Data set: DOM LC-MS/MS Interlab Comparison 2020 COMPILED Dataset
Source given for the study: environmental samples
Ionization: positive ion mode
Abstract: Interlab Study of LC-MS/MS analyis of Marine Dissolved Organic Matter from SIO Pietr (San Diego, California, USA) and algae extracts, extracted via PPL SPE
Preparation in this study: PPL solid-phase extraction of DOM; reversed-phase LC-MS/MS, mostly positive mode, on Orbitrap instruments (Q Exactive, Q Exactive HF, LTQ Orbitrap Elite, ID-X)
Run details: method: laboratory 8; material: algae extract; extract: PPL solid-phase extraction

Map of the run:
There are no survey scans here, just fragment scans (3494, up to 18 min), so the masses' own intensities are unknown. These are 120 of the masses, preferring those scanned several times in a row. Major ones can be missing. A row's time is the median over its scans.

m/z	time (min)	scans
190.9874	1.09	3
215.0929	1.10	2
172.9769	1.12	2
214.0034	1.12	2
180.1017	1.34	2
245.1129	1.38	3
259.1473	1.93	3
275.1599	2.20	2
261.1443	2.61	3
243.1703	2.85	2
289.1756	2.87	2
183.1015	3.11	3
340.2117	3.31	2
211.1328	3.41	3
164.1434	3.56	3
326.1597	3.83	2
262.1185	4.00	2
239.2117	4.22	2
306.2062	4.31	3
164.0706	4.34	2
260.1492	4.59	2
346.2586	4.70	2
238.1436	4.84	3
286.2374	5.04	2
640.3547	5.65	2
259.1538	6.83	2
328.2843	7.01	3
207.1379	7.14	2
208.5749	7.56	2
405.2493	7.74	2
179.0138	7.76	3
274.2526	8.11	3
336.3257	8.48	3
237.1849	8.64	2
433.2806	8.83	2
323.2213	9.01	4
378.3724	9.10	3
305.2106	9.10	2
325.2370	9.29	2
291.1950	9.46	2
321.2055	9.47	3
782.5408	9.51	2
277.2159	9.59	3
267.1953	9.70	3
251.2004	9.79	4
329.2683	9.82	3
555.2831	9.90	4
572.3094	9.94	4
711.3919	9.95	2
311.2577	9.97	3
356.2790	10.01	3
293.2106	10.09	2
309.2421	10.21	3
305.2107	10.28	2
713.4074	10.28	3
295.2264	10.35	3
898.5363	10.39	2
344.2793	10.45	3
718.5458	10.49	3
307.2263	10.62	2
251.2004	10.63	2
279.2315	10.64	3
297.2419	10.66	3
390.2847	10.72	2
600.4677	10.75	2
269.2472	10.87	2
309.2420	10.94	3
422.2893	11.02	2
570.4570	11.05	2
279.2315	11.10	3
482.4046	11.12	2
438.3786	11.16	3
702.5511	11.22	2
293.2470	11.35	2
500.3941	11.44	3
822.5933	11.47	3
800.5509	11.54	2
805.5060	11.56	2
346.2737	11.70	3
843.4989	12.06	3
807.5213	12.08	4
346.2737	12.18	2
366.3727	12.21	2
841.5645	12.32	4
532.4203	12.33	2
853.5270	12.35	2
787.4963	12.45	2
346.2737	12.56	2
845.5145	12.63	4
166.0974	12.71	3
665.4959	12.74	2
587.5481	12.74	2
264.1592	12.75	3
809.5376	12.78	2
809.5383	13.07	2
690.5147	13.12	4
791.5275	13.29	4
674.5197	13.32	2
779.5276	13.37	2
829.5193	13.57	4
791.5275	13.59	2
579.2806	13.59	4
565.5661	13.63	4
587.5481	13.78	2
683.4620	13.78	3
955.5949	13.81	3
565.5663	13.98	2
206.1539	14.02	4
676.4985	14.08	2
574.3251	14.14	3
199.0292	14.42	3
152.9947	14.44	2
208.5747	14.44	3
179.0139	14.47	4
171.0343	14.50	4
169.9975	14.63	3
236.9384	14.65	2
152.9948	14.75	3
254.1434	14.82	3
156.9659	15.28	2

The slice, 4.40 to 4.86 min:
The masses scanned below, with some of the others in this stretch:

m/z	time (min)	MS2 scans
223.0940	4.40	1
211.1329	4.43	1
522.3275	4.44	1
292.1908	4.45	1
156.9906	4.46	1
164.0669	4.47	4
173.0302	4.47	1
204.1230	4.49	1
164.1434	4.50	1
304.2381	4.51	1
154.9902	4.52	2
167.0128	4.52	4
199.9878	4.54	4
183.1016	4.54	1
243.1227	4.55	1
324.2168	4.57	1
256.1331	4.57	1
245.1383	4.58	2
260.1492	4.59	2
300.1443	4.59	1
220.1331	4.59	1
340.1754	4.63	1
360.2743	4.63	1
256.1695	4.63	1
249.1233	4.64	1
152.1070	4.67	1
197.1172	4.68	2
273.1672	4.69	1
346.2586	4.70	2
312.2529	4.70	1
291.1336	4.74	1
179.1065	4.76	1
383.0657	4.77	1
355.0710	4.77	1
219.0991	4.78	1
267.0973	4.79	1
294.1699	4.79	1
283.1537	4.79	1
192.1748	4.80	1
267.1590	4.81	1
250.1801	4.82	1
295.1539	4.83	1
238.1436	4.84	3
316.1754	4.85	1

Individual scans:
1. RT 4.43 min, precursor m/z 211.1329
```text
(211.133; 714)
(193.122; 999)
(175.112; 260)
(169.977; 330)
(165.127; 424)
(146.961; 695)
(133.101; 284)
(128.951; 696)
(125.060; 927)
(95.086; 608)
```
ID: C12H19O3+; most likely C12H18O3 as [M+H]+. No structure assigned. Estimated probability 0.84.
Peaks: 95.086 C7H11+; 125.060 C7H9O2+ loss of C5H10O; 133.101 C10H13+ loss of C2H6O3; 165.127 C11H17O+ loss of CH2O2; 175.112 C12H15O+ loss of 2 H2O; 193.122 C12H17O2+ loss of H2O; 211.133 precursor

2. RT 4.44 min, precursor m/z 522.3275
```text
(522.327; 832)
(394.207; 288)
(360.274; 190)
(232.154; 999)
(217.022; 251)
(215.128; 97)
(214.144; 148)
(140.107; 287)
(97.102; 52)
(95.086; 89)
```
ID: C25H48NO10+; most likely C25H47NO10 as [M+H]+. No structure assigned. Estimated probability 0.84. Likely class: Fatty Acyls.
Peaks: 95.086 C7H11+; 97.102 C7H13+; 140.107 C8H14NO+; 214.144 C11H20NO3+; 215.128 C11H19O4+; 217.022 C7H7NO7+•; 232.154 C11H22NO4+; 360.274 C19H38NO5+; 394.207 C17H32NO9+; 522.327 precursor

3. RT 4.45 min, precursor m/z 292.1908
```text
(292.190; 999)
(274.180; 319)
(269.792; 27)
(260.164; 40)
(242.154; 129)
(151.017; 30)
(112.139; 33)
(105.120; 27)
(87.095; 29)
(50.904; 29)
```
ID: C17H26NO3+; most likely C17H25NO3 as [M+H]+. No structure assigned. Estimated probability 0.91.
Peaks: 242.154 C16H20NO+; 274.180 C17H24NO2+ loss of H2O; 292.190 precursor
Structure candidates for C17H25NO3 [M+H]+, most likely first: Lyconnotine, COC(=O)C(C)CC12C3=CCC(O)C1CCCN2CC=C3: 0.15; Annopodine, COC(=O)C1=C2CC3CN4CCCC(C(O)C1)C24CC3C: 0.11; COC(=O)C(c1ccccc1)C1(O)CC(C)N(C)CC1C: 0.04; other: 0.70

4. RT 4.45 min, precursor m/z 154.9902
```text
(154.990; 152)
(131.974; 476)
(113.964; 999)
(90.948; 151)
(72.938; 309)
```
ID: Likely inorganic or metal-containing ion. Estimated probability 0.80.

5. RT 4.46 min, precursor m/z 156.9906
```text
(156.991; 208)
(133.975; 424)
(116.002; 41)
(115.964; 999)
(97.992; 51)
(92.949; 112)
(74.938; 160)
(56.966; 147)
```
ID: Likely inorganic or metal-containing ion. Estimated probability 0.80.

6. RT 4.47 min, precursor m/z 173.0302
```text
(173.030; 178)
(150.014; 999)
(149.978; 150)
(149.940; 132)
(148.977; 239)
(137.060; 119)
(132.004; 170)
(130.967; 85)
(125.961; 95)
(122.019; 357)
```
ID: Likely inorganic or metal-containing ion. A better scan would help confirm this. Estimated probability 0.78.

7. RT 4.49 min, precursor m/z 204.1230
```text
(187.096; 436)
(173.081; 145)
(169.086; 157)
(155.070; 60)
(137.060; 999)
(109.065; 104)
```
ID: The ion is C9H18NO4+. Estimated probability 1.00.
Peaks: 109.065 C7H9O+; 137.060 C8H9O2+; 155.070 C8H11O3+; 169.086 C9H13O3+ loss of H2O + NH3; 173.081 C8H13O4+ loss of CH5N; 187.096 C9H15O4+ loss of NH3

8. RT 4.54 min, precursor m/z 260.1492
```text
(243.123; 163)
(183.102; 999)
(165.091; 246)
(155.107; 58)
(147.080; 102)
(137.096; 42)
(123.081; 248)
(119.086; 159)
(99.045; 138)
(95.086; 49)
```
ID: The ion is C12H22NO5+. Estimated probability 1.00.
Peaks: 95.086 C7H11+; 99.045 C5H7O2+; 119.086 C9H11+; 123.081 C8H11O+; 137.096 C9H13O+; 147.080 C10H11O+; 155.107 C9H15O2+; 165.091 C10H13O2+; 183.102 C10H15O3+ loss of C2H7NO2; 243.123 C12H19O5+ loss of NH3

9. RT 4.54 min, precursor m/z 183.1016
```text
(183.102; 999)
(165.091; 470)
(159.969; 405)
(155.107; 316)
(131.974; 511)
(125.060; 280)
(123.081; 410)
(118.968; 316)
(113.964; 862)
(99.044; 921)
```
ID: C10H15O3+; most likely C10H14O3 as [M+H]+. No structure assigned. Estimated probability 0.83.
Peaks: 99.044 C5H7O2+ loss of C5H8O; 123.081 C8H11O+ loss of C2H4O2; 125.060 C7H9O2+ loss of C3H6O; 155.107 C9H15O2+ loss of CO; 165.091 C10H13O2+ loss of H2O; 183.102 precursor

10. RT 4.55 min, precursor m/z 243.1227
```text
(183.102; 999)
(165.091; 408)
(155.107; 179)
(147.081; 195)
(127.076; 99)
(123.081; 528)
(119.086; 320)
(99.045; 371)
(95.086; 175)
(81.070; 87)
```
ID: C12H19O5+; most likely C12H18O5 as [M+H]+. No structure assigned. Estimated probability 0.87.
Peaks: 81.070 C6H9+; 95.086 C7H11+; 99.045 C5H7O2+; 119.086 C9H11+; 123.081 C8H11O+; 127.076 C7H11O2+; 147.081 C10H11O+; 155.107 C9H15O2+ loss of C3H4O3; 165.091 C10H13O2+ loss of C2H6O3; 183.102 C10H15O3+ loss of C2H4O2

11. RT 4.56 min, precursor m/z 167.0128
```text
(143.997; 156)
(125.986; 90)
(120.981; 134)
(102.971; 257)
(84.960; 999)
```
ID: Likely inorganic or metal-containing ion. Estimated probability 0.80.

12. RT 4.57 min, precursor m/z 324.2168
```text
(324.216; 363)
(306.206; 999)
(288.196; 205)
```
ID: C18H30NO4+; most likely C18H29NO4 as [M+H]+. No structure assigned. Estimated probability 0.95.
Peaks: 288.196 C18H26NO2+ loss of 2 H2O; 306.206 C18H28NO3+ loss of H2O; 324.216 precursor
Structure candidates for C18H29NO4 [M+H]+, most likely first: CCCCCC(O)C=CCN(C)CC(O)c1ccc(O)c(O)c1: 0.12; other: 0.88

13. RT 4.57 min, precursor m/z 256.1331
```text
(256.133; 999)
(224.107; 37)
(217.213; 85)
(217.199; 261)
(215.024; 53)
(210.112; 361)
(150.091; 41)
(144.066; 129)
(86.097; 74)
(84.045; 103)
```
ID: Ion formula probably C16H18NO2+. This ion alone may not settle the call.

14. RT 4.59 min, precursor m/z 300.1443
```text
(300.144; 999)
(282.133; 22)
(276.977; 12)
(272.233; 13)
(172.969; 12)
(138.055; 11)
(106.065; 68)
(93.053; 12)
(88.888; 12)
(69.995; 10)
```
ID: The ion is C14H22NO6+. A better scan would help confirm this. Estimated probability 0.93.
Peaks: 106.065 C7H8N+; 138.055 C7H8NO2+; 282.133 C14H20NO5+ loss of H2O; 300.144 precursor

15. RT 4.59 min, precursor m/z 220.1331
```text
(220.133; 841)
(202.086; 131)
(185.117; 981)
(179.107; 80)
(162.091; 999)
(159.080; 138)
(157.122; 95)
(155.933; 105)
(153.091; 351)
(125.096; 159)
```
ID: The ion is C13H18NO2+. Estimated probability 0.94.
Peaks: 125.096 C8H13O+ loss of C5H5NO; 153.091 C9H13O2+ loss of C4H5N; 159.080 C11H11O+ loss of C2H7NO; 162.091 C10H12NO+ loss of C3H6O; 179.107 C11H15O2+ loss of C2H3N; 220.133 precursor

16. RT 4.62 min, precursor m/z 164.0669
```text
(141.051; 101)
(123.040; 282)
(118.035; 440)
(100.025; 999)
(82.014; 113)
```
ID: Likely magnesium adduct ion: MgC6H10N3O+. Estimated probability 0.56.

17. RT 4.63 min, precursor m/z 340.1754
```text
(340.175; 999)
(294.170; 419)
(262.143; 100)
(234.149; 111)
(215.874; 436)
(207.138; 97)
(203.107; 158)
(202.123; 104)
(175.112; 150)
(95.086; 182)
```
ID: C17H26NO6+; most likely C17H25NO6 as [M+H]+. No structure assigned. Estimated probability 0.94.
Peaks: 95.086 C7H11+; 175.112 C12H15O+; 202.123 C13H16NO+; 203.107 C13H15O2+; 207.138 C13H19O2+; 234.149 C14H20NO2+; 262.143 C15H20NO3+ loss of C2H6O3; 294.170 C16H24NO4+ loss of CH2O2; 340.175 precursor

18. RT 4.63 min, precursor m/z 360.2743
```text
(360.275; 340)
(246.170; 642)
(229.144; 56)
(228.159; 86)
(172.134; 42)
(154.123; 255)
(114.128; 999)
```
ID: C19H38NO5+; most likely C19H37NO5 as [M+H]+. No structure assigned. Estimated probability 0.84.
Peaks: 114.128 C7H16N+; 154.123 C9H16NO+; 172.134 C9H18NO2+; 228.159 C12H22NO3+; 229.144 C12H21O4+; 246.170 C12H24NO4+; 360.275 precursor

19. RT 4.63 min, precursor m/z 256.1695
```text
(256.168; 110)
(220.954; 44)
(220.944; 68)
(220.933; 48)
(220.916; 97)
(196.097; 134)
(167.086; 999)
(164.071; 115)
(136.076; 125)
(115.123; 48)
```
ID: The ion is C17H22NO+. Estimated probability 0.93. Likely class: Benzene and substituted derivatives.
Peaks: 136.076 C8H10NO+; 167.086 C13H11+ loss of C4H11NO; 256.168 precursor

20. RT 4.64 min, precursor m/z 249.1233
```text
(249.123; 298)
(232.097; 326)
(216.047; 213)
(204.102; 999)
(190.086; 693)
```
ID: C13H17N2O3+; most likely C13H16N2O3 as [M+H]+. No structure assigned. Estimated probability 0.92.
Peaks: 190.086 C11H12NO2+ loss of C2H5NO; 204.102 C12H14NO2+ loss of CH3NO; 232.097 C13H14NO3+ loss of NH3; 249.123 precursor
Structure candidates for C13H16N2O3 [M+H]+, most likely first: 2-(5-methoxy-1,3-dimethyl-2-oxoindol-3-yl)acetamide, COc1ccc2c(c1)C(C)(CC(N)=O)C(=O)N2C: 0.30; other: 0.70

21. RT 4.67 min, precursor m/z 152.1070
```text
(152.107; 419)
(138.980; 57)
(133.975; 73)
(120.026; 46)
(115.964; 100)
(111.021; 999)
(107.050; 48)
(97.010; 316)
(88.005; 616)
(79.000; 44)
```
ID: Ion formula probably C9H14NO+. Some main peaks are unassigned, so the spectrum may be mixed.

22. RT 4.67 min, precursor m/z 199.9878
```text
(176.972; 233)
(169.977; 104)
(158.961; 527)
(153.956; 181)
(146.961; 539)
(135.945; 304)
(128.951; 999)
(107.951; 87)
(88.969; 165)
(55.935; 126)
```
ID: Likely inorganic or metal-containing ion. Estimated probability 0.80.

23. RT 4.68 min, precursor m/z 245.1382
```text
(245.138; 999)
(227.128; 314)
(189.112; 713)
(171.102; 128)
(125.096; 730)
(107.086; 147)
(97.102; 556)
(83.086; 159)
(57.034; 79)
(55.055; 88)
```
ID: The ion is C12H21O5+. Estimated probability 1.00.
Peaks: 55.055 C4H7+; 57.034 C3H5O+; 83.086 C6H11+; 97.102 C7H13+; 107.086 C8H11+; 125.096 C8H13O+; 171.102 C9H15O3+ loss of C3H6O2; 189.112 C9H17O4+ loss of C3H4O; 227.128 C12H19O4+ loss of H2O; 245.138 precursor

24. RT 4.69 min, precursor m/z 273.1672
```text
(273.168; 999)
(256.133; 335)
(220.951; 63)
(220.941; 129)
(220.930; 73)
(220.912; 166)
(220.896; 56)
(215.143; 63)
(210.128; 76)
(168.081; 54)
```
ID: The ion is C12H26NaO5+. This ion alone may not settle the call.

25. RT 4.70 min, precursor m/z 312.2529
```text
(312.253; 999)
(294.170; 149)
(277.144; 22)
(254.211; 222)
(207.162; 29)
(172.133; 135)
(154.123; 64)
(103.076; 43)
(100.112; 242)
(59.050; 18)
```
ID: Ion formula probably C18H34NO3+. Estimated probability 0.64.
Peaks: 59.050 C3H7O+; 100.112 C6H14N+; 103.076 C5H11O2+; 154.123 C9H16NO+; 172.133 C9H18NO2+; 207.162 C13H21NO+•; 254.211 C15H28NO2+ loss of C3H6O; 312.253 precursor

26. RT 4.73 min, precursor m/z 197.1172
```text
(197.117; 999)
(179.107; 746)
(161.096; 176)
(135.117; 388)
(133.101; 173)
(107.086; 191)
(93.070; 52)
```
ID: [M+H]+ of Loliolide (C11H16O3); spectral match. CC1(C)CC(O)CC2(C)OC(=O)C=C12.
Peaks: 93.070 C7H9+; 107.086 C8H11+ loss of C3H6O3; 133.101 C10H13+ loss of CH2O2 + H2O; 135.117 C10H15+ loss of CH2O3; 161.096 C11H13O+ loss of 2 H2O; 179.107 C11H15O2+ loss of H2O; 197.117 precursor

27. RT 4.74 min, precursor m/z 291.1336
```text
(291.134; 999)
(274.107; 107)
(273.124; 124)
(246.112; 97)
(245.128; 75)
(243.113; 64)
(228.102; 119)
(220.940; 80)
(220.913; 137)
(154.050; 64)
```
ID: C15H19N2O4+; most likely C15H18N2O4 as [M+H]+. No structure assigned. Estimated probability 0.79.
Peaks: 154.050 C7H8NO3+; 228.102 C14H14NO2+ loss of CH5NO2; 243.113 C14H15N2O2+ loss of CH4O2; 245.128 C14H17N2O2+ loss of CH2O2; 246.112 C14H16NO3+ loss of CH3NO; 273.124 C15H17N2O3+ loss of H2O; 291.134 precursor

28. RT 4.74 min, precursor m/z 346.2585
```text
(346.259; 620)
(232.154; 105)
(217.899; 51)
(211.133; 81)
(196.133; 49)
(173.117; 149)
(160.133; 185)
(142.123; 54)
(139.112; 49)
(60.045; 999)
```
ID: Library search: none. No formula scored well. By mass alone: 173.117 C9H17O3+, 160.133 C8H18NO2+, 142.123 C8H16NO+.

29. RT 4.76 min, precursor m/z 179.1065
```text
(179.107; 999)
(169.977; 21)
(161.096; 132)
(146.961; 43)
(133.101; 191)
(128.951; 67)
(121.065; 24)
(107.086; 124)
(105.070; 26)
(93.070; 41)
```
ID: The ion is C11H15O2+. Estimated probability 1.00.
Peaks: 93.070 C7H9+ loss of C4H6O2; 105.070 C8H9+ loss of C3H6O2; 107.086 C8H11+ loss of C3H4O2; 121.065 C8H9O+ loss of C3H6O; 133.101 C10H13+ loss of CH2O2; 161.096 C11H13O+ loss of H2O; 179.107 precursor

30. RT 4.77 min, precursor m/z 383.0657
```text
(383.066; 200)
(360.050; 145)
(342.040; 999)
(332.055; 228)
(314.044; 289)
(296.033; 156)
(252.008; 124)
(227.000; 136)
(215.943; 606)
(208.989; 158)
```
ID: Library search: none. No formula scored well.

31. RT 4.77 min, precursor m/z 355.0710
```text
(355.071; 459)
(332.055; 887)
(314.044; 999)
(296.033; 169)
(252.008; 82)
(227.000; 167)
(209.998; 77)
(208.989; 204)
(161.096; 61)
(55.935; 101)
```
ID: Likely iron adduct ion: FeC14H21NO6+. Estimated probability 0.56.

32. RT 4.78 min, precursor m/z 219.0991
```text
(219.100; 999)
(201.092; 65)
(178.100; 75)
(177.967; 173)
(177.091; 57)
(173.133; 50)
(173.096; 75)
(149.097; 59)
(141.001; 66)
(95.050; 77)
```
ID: The ion is C11H16NaO3+. This ion alone may not settle the call.

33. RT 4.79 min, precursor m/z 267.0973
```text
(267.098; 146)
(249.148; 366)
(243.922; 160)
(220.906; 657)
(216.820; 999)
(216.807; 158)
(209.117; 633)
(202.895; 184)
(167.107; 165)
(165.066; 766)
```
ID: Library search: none. No formula scored well. By mass alone: 167.107 C10H15O2+.

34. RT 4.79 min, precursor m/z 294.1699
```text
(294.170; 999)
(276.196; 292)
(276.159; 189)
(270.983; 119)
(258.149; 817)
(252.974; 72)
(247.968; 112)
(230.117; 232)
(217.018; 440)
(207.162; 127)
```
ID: The ion is C16H24NO4+. Estimated probability 0.94.
Peaks: 207.162 C13H21NO+•; 230.117 C14H16NO2+; 258.149 C16H20NO2+ loss of 2 H2O; 276.159 C16H22NO3+ loss of H2O; 294.170 precursor

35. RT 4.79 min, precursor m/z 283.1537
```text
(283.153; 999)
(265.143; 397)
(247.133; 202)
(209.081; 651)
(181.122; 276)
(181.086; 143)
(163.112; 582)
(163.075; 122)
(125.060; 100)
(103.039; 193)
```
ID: C15H23O5+; most likely C15H22O5 as [M+H]+. No structure assigned. Estimated probability 0.85.
Peaks: 103.039 C4H7O3+; 125.060 C7H9O2+; 163.075 C10H11O2+; 163.112 C11H15O+; 181.086 C10H13O3+; 181.122 C11H17O2+; 209.081 C11H13O4+ loss of C4H10O; 247.133 C15H19O3+ loss of 2 H2O; 265.143 C15H21O4+ loss of H2O; 283.153 precursor

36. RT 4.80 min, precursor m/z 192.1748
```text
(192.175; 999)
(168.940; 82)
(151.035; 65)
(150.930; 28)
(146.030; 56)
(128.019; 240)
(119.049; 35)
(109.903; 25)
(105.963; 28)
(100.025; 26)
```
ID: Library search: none. No formula scored well.

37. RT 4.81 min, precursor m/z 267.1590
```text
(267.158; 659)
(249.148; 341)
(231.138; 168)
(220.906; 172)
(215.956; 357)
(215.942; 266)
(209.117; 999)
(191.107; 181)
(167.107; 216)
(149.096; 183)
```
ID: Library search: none. No formula scored well. Precursor loses 2 H2O to 231.138. By mass alone: 149.096 C10H13O+.

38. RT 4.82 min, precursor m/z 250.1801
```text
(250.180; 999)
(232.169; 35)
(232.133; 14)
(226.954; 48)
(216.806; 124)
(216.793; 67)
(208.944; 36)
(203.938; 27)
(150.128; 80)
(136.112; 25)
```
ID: Ion formula probably C15H24NO2+. This ion alone may not settle the call.

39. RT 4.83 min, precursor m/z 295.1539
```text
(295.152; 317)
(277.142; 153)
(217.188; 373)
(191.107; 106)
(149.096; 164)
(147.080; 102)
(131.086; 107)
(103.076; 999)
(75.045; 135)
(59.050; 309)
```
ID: C16H23O5+; most likely C16H22O5 as [M+H]+. No structure assigned. Estimated probability 0.75.
Peaks: 59.050 C3H7O+; 75.045 C3H7O2+; 103.076 C5H11O2+; 131.086 C10H11+; 147.080 C10H11O+; 149.096 C10H13O+; 191.107 C12H15O2+; 295.152 precursor

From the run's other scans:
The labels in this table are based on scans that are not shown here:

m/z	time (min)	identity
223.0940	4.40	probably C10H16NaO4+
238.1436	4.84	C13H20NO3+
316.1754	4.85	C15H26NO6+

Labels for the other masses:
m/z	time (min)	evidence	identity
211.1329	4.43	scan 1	probably C12H18O3 [M+H]+
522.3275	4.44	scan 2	probably C25H47NO10 [M+H]+
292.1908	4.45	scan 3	probably C17H25NO3 [M+H]+
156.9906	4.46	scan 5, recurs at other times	probably an inorganic or metal-containing ion (perhaps background, or a peak's tail)
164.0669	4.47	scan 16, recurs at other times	probably a magnesium adduct ion (perhaps background, or a peak's tail)
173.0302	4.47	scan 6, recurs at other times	probably an inorganic or metal-containing ion (perhaps background, or a peak's tail)
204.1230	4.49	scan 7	C9H18NO4+
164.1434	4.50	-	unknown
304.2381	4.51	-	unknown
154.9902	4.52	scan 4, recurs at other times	probably an inorganic or metal-containing ion (perhaps background, or a peak's tail)
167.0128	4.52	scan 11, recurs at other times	probably an inorganic or metal-containing ion (perhaps background, or a peak's tail)
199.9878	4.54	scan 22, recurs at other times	probably an inorganic or metal-containing ion (perhaps background, or a peak's tail)
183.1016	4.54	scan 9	probably C10H14O3 [M+H]+
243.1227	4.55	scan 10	probably C12H18O5 [M+H]+
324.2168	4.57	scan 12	probably C18H29NO4 [M+H]+
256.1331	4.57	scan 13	tentatively C16H18NO2+
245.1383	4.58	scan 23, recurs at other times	C12H21O5+ (perhaps background, or a peak's tail)
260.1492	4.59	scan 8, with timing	probably [M+NH4]+ of the molecule that gives 243.1227 (C12H18O5)
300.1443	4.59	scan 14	probably C14H22NO6+
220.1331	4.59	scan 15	C13H18NO2+
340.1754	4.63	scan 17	probably C17H25NO6 [M+H]+
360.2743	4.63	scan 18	probably C19H37NO5 [M+H]+
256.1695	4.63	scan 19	C17H22NO+
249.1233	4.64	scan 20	probably C13H16N2O3 [M+H]+
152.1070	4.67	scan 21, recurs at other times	tentatively C9H14NO+ (the spectrum may be mixed) (perhaps background, or a peak's tail)
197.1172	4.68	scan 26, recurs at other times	putatively Loliolide, C11H16O3 [M+H]+ (perhaps background, or a peak's tail)
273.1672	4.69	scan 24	probably C12H26NaO5+
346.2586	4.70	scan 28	unknown
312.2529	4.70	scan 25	tentatively C18H34NO3+
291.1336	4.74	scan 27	probably C15H18N2O4 [M+H]+
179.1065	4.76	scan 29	C11H15O2+
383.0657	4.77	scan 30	unknown
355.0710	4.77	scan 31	probably an iron adduct ion
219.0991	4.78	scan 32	probably C11H16NaO3+
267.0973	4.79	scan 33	unknown
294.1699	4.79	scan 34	C16H24NO4+
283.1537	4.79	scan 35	probably C15H22O5 [M+H]+
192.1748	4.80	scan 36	unknown
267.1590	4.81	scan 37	unknown
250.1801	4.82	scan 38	tentatively C15H24NO2+
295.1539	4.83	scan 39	probably C16H22O5 [M+H]+

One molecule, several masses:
- At 4.55 min, 2 masses probably come from one molecule, C12H18O5: 243.1227 [M+H]+ and 260.1492 [M+NH4]+.